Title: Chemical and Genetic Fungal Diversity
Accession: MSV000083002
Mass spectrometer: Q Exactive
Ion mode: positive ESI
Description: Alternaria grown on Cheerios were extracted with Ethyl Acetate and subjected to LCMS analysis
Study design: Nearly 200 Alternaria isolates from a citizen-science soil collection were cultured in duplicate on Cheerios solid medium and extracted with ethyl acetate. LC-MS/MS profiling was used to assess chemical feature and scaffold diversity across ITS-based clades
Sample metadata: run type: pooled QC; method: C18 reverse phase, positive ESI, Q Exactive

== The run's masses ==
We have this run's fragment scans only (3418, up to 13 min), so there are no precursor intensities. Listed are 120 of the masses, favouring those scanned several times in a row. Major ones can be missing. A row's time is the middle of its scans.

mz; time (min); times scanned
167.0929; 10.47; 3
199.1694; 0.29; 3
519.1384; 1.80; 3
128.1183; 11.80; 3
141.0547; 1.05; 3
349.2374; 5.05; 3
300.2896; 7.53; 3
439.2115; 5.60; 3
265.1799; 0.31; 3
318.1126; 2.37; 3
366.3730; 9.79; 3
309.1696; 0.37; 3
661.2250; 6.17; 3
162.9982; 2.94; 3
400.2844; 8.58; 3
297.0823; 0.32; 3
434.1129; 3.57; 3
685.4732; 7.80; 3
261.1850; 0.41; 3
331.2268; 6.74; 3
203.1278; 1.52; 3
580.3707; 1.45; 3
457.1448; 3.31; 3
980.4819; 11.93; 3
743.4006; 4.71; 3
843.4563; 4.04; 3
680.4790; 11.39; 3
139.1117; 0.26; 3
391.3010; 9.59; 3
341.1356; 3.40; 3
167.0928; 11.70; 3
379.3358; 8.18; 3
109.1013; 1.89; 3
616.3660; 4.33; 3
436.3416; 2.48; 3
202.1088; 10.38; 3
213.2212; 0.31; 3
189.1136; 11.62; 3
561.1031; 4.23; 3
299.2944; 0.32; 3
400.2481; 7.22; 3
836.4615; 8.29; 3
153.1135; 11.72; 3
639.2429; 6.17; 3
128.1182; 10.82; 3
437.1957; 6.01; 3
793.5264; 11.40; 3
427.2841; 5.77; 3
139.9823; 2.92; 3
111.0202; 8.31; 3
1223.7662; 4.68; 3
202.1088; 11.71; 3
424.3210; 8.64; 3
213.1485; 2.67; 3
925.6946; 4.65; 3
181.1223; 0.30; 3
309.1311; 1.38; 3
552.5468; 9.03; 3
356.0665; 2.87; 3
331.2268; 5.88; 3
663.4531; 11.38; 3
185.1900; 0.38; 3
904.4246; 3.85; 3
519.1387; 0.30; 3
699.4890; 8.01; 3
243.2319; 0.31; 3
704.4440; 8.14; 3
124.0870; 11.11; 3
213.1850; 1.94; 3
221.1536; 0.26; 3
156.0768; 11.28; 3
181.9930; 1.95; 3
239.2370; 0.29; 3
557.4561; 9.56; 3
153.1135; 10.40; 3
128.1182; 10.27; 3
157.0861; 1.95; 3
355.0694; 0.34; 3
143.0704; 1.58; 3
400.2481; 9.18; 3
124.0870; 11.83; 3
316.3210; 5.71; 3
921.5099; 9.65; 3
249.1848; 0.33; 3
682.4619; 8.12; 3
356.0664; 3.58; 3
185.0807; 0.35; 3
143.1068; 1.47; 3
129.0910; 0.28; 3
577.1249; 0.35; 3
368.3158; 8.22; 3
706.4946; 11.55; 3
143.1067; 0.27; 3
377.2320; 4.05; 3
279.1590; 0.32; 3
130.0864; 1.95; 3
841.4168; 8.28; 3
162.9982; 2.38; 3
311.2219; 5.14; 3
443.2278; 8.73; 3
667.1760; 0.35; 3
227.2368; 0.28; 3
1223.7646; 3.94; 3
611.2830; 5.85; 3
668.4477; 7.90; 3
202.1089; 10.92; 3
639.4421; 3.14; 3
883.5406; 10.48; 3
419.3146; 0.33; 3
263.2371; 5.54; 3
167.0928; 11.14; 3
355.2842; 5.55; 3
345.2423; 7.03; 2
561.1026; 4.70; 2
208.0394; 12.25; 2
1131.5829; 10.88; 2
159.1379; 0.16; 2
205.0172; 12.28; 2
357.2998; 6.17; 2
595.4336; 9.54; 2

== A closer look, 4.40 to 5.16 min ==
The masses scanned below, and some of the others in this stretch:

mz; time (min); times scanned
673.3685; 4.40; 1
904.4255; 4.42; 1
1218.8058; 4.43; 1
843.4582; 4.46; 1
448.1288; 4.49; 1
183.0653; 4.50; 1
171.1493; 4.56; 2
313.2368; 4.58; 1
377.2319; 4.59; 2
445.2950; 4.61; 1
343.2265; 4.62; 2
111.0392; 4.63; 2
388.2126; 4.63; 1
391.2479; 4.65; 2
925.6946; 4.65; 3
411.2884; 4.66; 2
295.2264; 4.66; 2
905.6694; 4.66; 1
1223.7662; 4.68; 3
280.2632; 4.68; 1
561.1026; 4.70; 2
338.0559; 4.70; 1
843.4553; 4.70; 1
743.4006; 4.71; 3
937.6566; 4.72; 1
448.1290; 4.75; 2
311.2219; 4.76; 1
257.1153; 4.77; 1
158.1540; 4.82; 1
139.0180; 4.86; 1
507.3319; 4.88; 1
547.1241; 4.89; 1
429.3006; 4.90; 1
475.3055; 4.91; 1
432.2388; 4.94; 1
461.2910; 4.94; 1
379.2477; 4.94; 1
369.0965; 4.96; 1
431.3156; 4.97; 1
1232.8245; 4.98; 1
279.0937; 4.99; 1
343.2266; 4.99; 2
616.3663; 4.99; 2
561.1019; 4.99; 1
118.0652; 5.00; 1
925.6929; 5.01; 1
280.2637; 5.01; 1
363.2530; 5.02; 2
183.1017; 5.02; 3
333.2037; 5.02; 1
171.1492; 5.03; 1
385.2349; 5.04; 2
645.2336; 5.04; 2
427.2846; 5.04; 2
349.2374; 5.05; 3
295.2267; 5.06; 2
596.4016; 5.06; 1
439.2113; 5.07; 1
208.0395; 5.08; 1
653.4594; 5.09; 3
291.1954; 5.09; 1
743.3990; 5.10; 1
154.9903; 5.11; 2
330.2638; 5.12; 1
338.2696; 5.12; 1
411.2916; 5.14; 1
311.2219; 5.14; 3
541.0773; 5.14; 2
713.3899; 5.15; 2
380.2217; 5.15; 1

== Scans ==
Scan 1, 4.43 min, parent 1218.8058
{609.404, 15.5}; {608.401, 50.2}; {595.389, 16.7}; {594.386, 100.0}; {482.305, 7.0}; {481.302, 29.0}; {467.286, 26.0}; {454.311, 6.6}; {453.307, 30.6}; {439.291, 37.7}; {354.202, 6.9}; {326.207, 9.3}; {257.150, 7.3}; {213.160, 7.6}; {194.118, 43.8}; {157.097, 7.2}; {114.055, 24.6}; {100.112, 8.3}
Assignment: By mass alone: 157.097 C7H13N2O2+, 114.055 C5H8NO2+, 100.112 C6H14N+.

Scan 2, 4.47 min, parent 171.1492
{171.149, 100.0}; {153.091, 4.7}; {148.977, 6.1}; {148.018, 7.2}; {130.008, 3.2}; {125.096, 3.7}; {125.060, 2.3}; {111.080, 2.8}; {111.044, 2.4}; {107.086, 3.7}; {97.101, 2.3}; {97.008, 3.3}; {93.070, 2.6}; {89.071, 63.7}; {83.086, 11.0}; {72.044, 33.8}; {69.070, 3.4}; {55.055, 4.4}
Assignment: Likely formula C9H18N2O ([M+H]+, ion C9H19N2O+).
Ranked candidates for C9H18N2O [M+H]+: 3-Cyclohexyl-1,1-dimethylurea, CN(C)C(=O)NC1CCCCC1 0.37; not listed 0.63
Assigned peaks: 171.149 precursor; 125.096 C8H13O+ (loss of CH6N2); 111.080 C7H11O+ (loss of C2H8N2); 107.086 C8H11+; 93.070 C7H9+; 89.071 C3H9N2O+ (loss of C6H10); 83.086 C6H11+ (loss of C3H8N2O); 72.044 C3H6NO+ (loss of C6H13N); 69.070 C5H9+; 55.055 C4H7+

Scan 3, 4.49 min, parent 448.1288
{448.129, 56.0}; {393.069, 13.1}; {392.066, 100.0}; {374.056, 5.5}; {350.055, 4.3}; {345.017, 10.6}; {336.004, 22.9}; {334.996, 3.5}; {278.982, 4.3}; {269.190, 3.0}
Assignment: Reads as metal adduct ion.

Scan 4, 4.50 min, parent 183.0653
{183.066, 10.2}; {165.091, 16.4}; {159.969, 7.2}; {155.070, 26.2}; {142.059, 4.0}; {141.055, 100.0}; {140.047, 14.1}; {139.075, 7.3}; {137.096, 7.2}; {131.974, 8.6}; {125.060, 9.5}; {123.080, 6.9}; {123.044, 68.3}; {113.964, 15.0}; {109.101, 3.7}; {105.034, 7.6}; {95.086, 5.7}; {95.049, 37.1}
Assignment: Likely formula C9H10O4 ([M+H]+, ion C9H11O4+).
Ranked candidates for C9H10O4 [M+H]+: Syringaldehyde, COc1cc(C=O)cc(OC)c1O 0.34; (5-hydroxy-4-methylidene-4H-pyran-2-yl)methyl acetate, C=C1C=C(COC(C)=O)OC=C1O 0.04; not listed 0.62
Assigned peaks: 183.066 precursor; 155.070 C8H11O3+ (loss of CO); 141.055 C7H9O3+ (loss of C2H2O); 140.047 C7H8O3+•; 139.075 C8H11O2+ (loss of CO2); 125.060 C7H9O2+ (loss of C2H2O2); 123.044 C7H7O2+ (loss of C2H4O2); 105.034 C7H5O+ (loss of C2H6O3); 95.086 C7H11+ (loss of C2O4); 95.049 C6H7O+ (loss of C3H4O3)

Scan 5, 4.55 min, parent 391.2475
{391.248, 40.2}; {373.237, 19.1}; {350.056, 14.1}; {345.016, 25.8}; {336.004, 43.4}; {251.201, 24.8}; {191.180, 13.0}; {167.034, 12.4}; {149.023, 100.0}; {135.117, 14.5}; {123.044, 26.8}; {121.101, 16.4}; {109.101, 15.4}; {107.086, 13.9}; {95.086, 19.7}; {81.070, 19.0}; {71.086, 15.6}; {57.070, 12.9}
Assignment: Likely formula C23H34O5 ([M+H]+, ion C23H35O5+).
Assigned peaks: 391.248 precursor; 373.237 C23H33O4+ (loss of H2O); 251.201 C16H27O2+; 191.180 C14H23+; 167.034 C8H7O4+; 149.023 C8H5O3+; 135.117 C10H15+; 123.044 C7H7O2+; 109.101 C8H13+; 107.086 C8H11+; 95.086 C7H11+; 81.070 C6H9+; 71.086 C5H11+; 57.070 C4H9+

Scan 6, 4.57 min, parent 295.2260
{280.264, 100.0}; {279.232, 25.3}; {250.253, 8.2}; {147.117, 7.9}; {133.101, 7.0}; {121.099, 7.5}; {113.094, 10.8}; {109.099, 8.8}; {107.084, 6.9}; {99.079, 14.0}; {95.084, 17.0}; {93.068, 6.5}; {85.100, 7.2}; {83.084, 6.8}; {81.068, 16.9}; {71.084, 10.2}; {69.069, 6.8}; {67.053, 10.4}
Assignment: Tentative composition C18H31O3+. This scan alone may not settle the call. Some main peaks are unassigned, so the spectrum may be mixed.

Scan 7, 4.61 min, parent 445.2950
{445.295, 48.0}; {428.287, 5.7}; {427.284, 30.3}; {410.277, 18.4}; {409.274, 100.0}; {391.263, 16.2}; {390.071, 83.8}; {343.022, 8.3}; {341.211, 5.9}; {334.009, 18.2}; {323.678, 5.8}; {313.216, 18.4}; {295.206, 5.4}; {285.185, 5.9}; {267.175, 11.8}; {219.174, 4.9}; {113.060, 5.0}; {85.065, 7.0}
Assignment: Likely formula C27H40O5 ([M+H]+, ion C27H41O5+).
Assigned peaks: 445.295 precursor; 427.284 C27H39O4+ (loss of H2O); 409.274 C27H37O3+ (loss of 2 H2O); 391.263 C27H35O2+ (loss of 3 H2O); 341.211 C22H29O3+; 313.216 C21H29O2+; 295.206 C21H27O+; 285.185 C19H25O2+; 267.175 C19H23O+; 219.174 C15H23O+; 113.060 C6H9O2+; 85.065 C5H9O+

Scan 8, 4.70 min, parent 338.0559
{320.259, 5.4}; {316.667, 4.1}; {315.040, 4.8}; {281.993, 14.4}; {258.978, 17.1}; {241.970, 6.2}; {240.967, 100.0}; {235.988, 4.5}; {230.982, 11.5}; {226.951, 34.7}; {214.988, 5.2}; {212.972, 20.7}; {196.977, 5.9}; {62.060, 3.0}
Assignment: Reads as inorganic or metal-containing ion.

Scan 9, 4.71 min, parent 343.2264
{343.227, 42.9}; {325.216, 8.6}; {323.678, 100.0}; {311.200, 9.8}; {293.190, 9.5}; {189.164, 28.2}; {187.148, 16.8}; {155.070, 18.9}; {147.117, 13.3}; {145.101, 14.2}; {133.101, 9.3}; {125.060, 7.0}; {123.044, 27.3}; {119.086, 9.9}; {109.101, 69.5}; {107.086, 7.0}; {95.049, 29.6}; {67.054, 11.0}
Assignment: Ion formula C22H31O3+; adduct and structure open. Class: Prenol lipids.
Assigned peaks: 343.227 precursor; 325.216 C22H29O2+ (loss of H2O); 311.200 C21H27O2+ (loss of CH4O); 293.190 C21H25O+; 189.164 C14H21+; 187.148 C14H19+; 155.070 C8H11O3+; 147.117 C11H15+; 145.101 C11H13+; 133.101 C10H13+; 125.060 C7H9O2+; 123.044 C7H7O2+; 119.086 C9H11+; 109.101 C8H13+; 107.086 C8H11+; 95.049 C6H7O+; 67.054 C5H7+

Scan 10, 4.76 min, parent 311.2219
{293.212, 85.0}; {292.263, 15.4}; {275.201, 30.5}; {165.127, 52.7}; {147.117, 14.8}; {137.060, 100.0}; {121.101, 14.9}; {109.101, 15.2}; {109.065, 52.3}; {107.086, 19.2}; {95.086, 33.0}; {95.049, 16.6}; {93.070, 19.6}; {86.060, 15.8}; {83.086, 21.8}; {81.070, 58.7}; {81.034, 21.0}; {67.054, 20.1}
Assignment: Likely formula C18H30O4 ([M+H]+, ion C18H31O4+).
Assigned peaks: 275.201 C18H27O2+ (loss of 2 H2O); 165.127 C11H17O+; 147.117 C11H15+; 137.060 C8H9O2+; 109.101 C8H13+; 109.065 C7H9O+; 107.086 C8H11+; 95.086 C7H11+; 95.049 C6H7O+; 93.070 C7H9+; 83.086 C6H11+; 81.070 C6H9+; 81.034 C5H5O+; 67.054 C5H7+

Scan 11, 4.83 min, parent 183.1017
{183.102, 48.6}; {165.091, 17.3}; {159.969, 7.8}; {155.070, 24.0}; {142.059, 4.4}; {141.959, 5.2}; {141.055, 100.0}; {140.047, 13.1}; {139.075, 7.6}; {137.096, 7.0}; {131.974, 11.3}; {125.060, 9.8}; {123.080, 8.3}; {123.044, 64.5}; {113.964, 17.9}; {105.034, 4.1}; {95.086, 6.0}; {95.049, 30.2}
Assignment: Likely formula C10H14O3 ([M+H]+, ion C10H15O3+). This scan alone may not settle the call.
Assigned peaks: 183.102 precursor; 165.091 C10H13O2+ (loss of H2O); 155.070 C8H11O3+ (loss of C2H4); 141.055 C7H9O3+ (loss of C3H6); 140.047 C7H8O3+•; 139.075 C8H11O2+ (loss of C2H4O); 137.096 C9H13O+ (loss of CH2O2); 125.060 C7H9O2+ (loss of C3H6O); 123.080 C8H11O+ (loss of C2H4O2); 123.044 C7H7O2+ (loss of C3H8O); 105.034 C7H5O+; 95.086 C7H11+ (loss of C3H4O3); 95.049 C6H7O+ (loss of C4H8O2)

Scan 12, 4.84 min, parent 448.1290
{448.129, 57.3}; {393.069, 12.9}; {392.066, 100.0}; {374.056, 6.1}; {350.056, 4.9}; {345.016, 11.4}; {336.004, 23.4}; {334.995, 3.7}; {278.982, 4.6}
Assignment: Reads as metal adduct ion.

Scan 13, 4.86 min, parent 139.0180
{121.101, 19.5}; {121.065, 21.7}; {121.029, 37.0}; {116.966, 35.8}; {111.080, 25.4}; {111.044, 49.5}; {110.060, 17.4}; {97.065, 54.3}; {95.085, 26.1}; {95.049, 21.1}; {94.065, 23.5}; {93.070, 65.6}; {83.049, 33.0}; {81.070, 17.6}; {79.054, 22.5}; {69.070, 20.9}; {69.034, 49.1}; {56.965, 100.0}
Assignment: Probably not a sample metabolite as such: calcium adduct ion, CaC4H7N2O+. This scan alone may not settle the call.

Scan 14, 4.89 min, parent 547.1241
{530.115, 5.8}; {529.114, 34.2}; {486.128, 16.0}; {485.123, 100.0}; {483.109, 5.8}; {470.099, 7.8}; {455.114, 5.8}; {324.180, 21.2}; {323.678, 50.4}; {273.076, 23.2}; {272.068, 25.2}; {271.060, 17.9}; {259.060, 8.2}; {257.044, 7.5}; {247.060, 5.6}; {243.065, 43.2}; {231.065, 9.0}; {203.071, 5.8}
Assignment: Likely formula C29H22O11 ([M+H]+, ion C29H23O11+).
Assigned peaks: 529.114 C29H21O10+ (loss of H2O); 485.123 C28H21O8+ (loss of CH2O3); 483.109 C28H19O8+ (loss of CH2O2 + H2O); 455.114 C27H19O7+ (loss of C2H4O4); 273.076 C15H13O5+; 272.068 C15H12O5+•; 271.060 C15H11O5+; 259.060 C14H11O5+; 257.044 C14H9O5+; 247.060 C13H11O5+; 243.065 C14H11O4+; 231.065 C13H11O4+; 203.071 C12H11O3+

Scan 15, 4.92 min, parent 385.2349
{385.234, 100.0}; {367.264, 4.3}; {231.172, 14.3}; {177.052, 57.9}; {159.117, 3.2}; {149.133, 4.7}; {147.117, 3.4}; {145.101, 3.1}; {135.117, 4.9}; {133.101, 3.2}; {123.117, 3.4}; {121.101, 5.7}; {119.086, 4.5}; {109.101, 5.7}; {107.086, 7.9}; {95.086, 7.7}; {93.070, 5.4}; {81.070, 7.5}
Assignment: Likely formula C22H34O4 ([M+Na]+, ion C22H34NaO4+). Class: Prenol lipids.
Assigned peaks: 385.234 precursor; 231.172 C14H24NaO+; 177.052 C8H10NaO3+; 159.117 C12H15+; 149.133 C11H17+; 147.117 C11H15+; 145.101 C11H13+; 135.117 C10H15+; 133.101 C10H13+; 123.117 C9H15+; 119.086 C9H11+; 109.101 C8H13+; 107.086 C8H11+; 95.086 C7H11+; 93.070 C7H9+; 81.070 C6H9+

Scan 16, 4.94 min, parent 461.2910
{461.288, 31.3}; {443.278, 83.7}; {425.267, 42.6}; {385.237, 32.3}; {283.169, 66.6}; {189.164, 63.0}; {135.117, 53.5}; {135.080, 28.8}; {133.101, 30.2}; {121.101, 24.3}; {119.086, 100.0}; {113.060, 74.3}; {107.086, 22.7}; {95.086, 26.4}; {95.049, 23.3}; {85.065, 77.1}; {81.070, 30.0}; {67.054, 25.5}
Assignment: Tentative composition C27H41O6+. This scan alone may not settle the call.
Assigned peaks: 461.288 precursor; 443.278 C27H39O5+ (loss of H2O); 385.237 C24H33O4+ (loss of C3H8O2); 283.169 C19H23O2+; 189.164 C14H21+; 135.117 C10H15+; 135.080 C9H11O+; 133.101 C10H13+; 119.086 C9H11+; 113.060 C6H9O2+; 107.086 C8H11+; 95.086 C7H11+; 95.049 C6H7O+; 85.065 C5H9O+; 81.070 C6H9+; 67.054 C5H7+

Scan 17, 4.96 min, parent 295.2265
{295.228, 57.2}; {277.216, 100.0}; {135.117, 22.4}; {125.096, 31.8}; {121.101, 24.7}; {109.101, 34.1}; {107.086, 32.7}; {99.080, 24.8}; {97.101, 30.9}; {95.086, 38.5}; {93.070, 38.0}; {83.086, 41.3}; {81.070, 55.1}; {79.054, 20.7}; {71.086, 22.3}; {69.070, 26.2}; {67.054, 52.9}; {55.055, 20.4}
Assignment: Tentatively the lipid FA 18:3;O (C18H30O3, [M+H]+).
Assigned peaks: 295.228 precursor; 277.216 C18H29O2+ (loss of H2O); 135.117 C10H15+; 125.096 C8H13O+; 109.101 C8H13+; 107.086 C8H11+; 99.080 C6H11O+; 97.101 C7H13+; 95.086 C7H11+; 93.070 C7H9+; 83.086 C6H11+; 81.070 C6H9+; 79.054 C6H7+; 71.086 C5H11+; 69.070 C5H9+; 67.054 C5H7+; 55.055 C4H7+

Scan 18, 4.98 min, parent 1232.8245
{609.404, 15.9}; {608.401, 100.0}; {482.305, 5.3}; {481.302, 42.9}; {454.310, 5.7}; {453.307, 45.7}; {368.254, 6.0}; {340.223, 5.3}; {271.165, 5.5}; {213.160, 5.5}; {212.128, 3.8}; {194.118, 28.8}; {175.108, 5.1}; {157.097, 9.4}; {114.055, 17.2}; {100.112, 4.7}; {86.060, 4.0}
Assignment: Likely formula C31H53N5O7 ([2M+NH4]+, ion C62H110N11O14+). Class: Peptidomimetics. Another ion of the same compound would help confirm this.
Assigned peaks: 368.254 C19H34N3O4+; 340.223 C17H30N3O4+; 271.165 C13H23N2O4+; 213.160 C11H21N2O2+; 194.118 C11H16NO2+; 175.108 C7H15N2O3+; 157.097 C7H13N2O2+; 114.055 C5H8NO2+; 100.112 C6H14N+; 86.060 C4H8NO+

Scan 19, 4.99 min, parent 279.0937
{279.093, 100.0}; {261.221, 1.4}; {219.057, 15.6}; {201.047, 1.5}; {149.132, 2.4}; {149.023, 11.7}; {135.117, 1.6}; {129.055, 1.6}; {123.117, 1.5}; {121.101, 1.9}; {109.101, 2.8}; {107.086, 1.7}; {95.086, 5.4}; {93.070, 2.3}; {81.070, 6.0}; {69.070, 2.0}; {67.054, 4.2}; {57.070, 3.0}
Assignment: Tentative composition C18H16OP+.

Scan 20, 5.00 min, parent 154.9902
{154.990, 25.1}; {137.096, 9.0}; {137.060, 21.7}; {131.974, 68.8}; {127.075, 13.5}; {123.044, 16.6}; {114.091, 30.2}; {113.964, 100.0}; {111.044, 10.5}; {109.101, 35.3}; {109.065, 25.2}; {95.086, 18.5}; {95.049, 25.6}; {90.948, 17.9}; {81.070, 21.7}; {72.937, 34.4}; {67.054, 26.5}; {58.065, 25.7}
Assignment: Probably not a sample metabolite as such: iron adduct ion, FeC4H7N2O+.

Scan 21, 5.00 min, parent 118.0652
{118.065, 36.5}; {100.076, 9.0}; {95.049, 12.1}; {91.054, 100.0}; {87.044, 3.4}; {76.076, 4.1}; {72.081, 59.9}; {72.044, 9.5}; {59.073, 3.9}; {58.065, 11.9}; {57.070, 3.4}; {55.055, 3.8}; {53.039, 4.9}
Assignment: Tentative composition C8H8N+. Class: Benzene and substituted derivatives.
Assigned peaks: 118.065 precursor; 91.054 C7H7+ (loss of HCN); 53.039 C4H5+ (loss of C4H3N)

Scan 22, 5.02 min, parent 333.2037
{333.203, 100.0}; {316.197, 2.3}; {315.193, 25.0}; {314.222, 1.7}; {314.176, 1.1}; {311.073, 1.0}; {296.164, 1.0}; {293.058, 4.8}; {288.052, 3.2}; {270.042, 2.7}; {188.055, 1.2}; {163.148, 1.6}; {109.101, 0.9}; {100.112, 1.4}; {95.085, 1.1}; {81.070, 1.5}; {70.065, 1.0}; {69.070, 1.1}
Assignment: Likely formula C18H30O4 ([M+Na]+, ion C18H30NaO4+).
Assigned peaks: 333.203 precursor; 315.193 C18H28NaO3+ (loss of H2O); 163.148 C12H19+; 95.085 C7H11+; 81.070 C6H9+; 69.070 C5H9+

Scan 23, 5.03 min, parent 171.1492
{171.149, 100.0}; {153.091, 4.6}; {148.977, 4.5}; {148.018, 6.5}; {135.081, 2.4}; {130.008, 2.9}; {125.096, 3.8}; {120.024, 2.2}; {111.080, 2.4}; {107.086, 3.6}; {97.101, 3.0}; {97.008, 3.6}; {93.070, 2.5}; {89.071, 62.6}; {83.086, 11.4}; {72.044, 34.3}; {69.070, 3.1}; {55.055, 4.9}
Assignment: Likely formula C9H18N2O ([M+H]+, ion C9H19N2O+).
Ranked candidates for C9H18N2O [M+H]+: 3-Cyclohexyl-1,1-dimethylurea, CN(C)C(=O)NC1CCCCC1 0.37; not listed 0.63
Assigned peaks: 171.149 precursor; 125.096 C8H13O+ (loss of CH6N2); 107.086 C8H11+; 97.101 C7H13+ (loss of C2H6N2O); 93.070 C7H9+; 89.071 C3H9N2O+ (loss of C6H10); 83.086 C6H11+ (loss of C3H8N2O); 72.044 C3H6NO+ (loss of C6H13N); 69.070 C5H9+; 55.055 C4H7+

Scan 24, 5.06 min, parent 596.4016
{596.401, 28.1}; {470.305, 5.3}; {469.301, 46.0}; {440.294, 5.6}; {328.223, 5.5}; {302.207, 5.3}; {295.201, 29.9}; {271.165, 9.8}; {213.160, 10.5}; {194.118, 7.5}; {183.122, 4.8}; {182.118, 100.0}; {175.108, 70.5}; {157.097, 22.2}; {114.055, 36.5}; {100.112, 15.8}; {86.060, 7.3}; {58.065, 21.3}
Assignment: Likely formula C30H53N5O7 ([M+H]+, ion C30H54N5O7+). Class: Peptidomimetics.
Assigned peaks: 596.401 precursor; 469.301 C23H41N4O6+; 328.223 C16H30N3O4+; 302.207 C14H28N3O4+; 295.201 C16H27N2O3+; 271.165 C13H23N2O4+; 213.160 C11H21N2O2+; 194.118 C11H16NO2+; 182.118 C10H16NO2+; 175.108 C7H15N2O3+; 157.097 C7H13N2O2+; 114.055 C5H8NO2+; 100.112 C6H14N+; 86.060 C4H8NO+; 58.065 C3H8N+

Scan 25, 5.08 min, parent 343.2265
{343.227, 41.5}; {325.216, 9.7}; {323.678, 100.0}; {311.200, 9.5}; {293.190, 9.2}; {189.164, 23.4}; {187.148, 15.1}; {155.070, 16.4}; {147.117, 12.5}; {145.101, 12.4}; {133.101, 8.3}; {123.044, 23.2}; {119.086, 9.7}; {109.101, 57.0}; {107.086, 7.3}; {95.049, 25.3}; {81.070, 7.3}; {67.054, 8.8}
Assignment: Ion formula C22H31O3+; adduct and structure open. Class: Prenol lipids.
Assigned peaks: 343.227 precursor; 325.216 C22H29O2+ (loss of H2O); 311.200 C21H27O2+ (loss of CH4O); 293.190 C21H25O+; 189.164 C14H21+; 187.148 C14H19+; 155.070 C8H11O3+; 147.117 C11H15+; 145.101 C11H13+; 133.101 C10H13+; 123.044 C7H7O2+; 119.086 C9H11+; 109.101 C8H13+; 107.086 C8H11+; 95.049 C6H7O+; 81.070 C6H9+; 67.054 C5H7+

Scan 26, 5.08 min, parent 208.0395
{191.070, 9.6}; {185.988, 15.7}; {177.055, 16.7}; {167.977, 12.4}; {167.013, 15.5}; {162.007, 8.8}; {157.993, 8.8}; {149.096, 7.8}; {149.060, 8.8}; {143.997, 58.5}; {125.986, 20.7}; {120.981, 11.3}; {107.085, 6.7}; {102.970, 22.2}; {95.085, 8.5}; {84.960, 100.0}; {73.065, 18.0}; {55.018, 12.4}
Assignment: By mass alone: 73.065 C4H9O+, 55.018 C3H3O+.

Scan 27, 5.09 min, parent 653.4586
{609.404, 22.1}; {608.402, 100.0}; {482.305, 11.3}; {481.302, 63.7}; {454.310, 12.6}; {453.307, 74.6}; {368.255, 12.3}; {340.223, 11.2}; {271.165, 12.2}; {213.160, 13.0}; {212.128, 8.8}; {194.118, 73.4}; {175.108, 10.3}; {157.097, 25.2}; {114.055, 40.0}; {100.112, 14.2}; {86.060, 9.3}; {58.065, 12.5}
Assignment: Tentative composition C33H61N6O7+.
Assigned peaks: 608.402 C31H54N5O7+ (loss of C2H7N); 481.302 C24H41N4O6+; 453.307 C23H41N4O5+; 368.255 C19H34N3O4+; 340.223 C17H30N3O4+; 271.165 C13H23N2O4+; 213.160 C11H21N2O2+; 212.128 C11H18NO3+; 194.118 C11H16NO2+; 175.108 C7H15N2O3+; 157.097 C7H13N2O2+; 114.055 C5H8NO2+; 100.112 C6H14N+; 86.060 C4H8NO+; 58.065 C3H8N+

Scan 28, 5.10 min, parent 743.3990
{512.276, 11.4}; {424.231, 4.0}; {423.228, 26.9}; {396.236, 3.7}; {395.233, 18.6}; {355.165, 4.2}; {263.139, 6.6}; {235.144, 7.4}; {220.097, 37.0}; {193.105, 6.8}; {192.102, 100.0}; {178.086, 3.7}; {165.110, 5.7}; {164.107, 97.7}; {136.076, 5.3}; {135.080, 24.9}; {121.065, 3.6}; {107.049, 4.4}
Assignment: Tentative composition C42H55N4O8+.
Assigned peaks: 512.276 C28H38N3O6+; 423.228 C25H31N2O4+; 395.233 C24H31N2O3+; 355.165 C20H23N2O4+; 263.139 C14H19N2O3+; 235.144 C13H19N2O2+; 220.097 C12H14NO3+; 192.102 C11H14NO2+; 164.107 C10H14NO+; 136.076 C8H10NO+; 135.080 C9H11O+; 107.049 C7H7O+

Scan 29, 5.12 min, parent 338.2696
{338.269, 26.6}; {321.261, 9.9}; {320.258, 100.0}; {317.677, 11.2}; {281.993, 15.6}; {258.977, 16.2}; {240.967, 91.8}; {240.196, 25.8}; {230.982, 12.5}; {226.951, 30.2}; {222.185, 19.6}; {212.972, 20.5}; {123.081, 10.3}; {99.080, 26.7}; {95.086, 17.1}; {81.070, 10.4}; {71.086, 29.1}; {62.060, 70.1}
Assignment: Likely the lipid NAE 18:3;O (C20H35NO3, [M+H]+).
Assigned peaks: 338.269 precursor; 320.258 C20H34NO2+ (loss of H2O); 240.196 C14H26NO2+ (loss of C6H10O); 222.185 C14H24NO+; 123.081 C8H11O+; 99.080 C6H11O+; 95.086 C7H11+; 81.070 C6H9+; 71.086 C5H11+; 62.060 C2H8NO+

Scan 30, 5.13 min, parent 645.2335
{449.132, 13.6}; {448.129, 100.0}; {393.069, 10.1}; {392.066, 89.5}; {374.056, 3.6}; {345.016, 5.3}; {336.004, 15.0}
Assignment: Tentative composition C33H39O13+. What was isolated is the M+2 isotope of that ion.

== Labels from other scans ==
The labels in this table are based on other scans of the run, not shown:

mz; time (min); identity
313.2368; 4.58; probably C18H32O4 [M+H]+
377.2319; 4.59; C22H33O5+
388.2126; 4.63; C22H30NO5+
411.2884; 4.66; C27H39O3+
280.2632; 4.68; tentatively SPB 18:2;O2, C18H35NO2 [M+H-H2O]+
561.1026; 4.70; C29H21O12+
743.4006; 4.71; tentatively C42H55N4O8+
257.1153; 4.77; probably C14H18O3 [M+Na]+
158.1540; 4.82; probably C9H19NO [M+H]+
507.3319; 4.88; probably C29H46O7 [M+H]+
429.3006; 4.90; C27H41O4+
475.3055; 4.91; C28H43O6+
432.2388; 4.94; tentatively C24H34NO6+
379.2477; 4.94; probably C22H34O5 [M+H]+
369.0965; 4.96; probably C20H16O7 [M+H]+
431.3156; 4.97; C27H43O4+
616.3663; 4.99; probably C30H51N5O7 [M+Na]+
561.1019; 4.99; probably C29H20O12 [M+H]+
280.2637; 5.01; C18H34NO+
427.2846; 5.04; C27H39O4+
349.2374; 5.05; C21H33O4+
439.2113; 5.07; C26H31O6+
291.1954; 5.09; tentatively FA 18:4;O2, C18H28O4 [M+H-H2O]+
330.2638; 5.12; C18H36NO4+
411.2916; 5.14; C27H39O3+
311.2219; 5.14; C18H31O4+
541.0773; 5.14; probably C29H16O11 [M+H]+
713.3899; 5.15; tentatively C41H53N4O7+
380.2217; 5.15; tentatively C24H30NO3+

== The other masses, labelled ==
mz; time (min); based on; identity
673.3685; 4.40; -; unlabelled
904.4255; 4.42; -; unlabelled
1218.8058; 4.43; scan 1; unlabelled
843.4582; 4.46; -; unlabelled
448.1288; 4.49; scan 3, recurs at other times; probably a metal adduct ion (perhaps background, or a peak's tail)
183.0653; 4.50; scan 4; probably C9H10O4 [M+H]+
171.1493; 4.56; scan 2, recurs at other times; probably C9H18N2O [M+H]+ (perhaps background, or a peak's tail)
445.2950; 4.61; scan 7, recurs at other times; probably C27H40O5 [M+H]+ (perhaps background, or a peak's tail)
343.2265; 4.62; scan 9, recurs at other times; C22H31O3+ (perhaps background, or a peak's tail)
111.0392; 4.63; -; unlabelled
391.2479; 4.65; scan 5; probably C23H34O5 [M+H]+
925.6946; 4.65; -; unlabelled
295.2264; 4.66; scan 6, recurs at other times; tentatively C18H31O3+ (the spectrum may be mixed) (perhaps background, or a peak's tail)
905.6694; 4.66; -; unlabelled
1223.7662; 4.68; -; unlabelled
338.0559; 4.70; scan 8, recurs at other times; probably an inorganic or metal-containing ion (perhaps background, or a peak's tail)
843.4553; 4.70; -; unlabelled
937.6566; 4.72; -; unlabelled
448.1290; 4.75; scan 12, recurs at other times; probably a metal adduct ion (perhaps background, or a peak's tail)
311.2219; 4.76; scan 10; probably C18H30O4 [M+H]+
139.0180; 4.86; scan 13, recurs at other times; probably a calcium adduct ion (perhaps background, or a peak's tail)
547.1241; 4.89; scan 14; probably C29H22O11 [M+H]+
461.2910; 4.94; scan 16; tentatively C27H41O6+
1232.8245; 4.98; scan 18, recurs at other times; probably C31H53N5O7 [2M+NH4]+ (perhaps background, or a peak's tail)
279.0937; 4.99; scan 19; tentatively C18H16OP+
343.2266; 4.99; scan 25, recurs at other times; C22H31O3+ (perhaps background, or a peak's tail)
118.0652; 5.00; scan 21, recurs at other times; tentatively C8H8N+ (perhaps background, or a peak's tail)
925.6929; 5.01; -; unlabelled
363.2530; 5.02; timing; probably [M+H]+ of the molecule that gives 385.2349 (C22H34O4)
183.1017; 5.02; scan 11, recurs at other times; probably C10H14O3 [M+H]+ (perhaps background, or a peak's tail)
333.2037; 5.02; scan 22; probably C18H30O4 [M+Na]+
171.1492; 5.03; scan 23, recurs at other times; probably C9H18N2O [M+H]+ (perhaps background, or a peak's tail)
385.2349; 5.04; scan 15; probably C22H34O4 [M+Na]+
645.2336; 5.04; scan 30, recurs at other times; perhaps an isotope peak of C33H39O13+ (perhaps background, or a peak's tail)
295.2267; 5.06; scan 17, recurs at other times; tentatively FA 18:3;O, C18H30O3 [M+H]+ (perhaps background, or a peak's tail)
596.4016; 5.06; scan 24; probably C30H53N5O7 [M+H]+
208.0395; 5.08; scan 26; unlabelled
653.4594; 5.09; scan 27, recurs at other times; tentatively C33H61N6O7+ (perhaps background, or a peak's tail)
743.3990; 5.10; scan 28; tentatively C42H55N4O8+
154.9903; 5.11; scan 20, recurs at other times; probably an iron adduct ion (perhaps background, or a peak's tail)
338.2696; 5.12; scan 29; likely NAE 18:3;O, C20H35NO3 [M+H]+

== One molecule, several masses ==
- At 5.04 min, 2 masses probably come from one molecule, C22H34O4: 385.2349 [M+Na]+ and 363.2530 [M+H]+.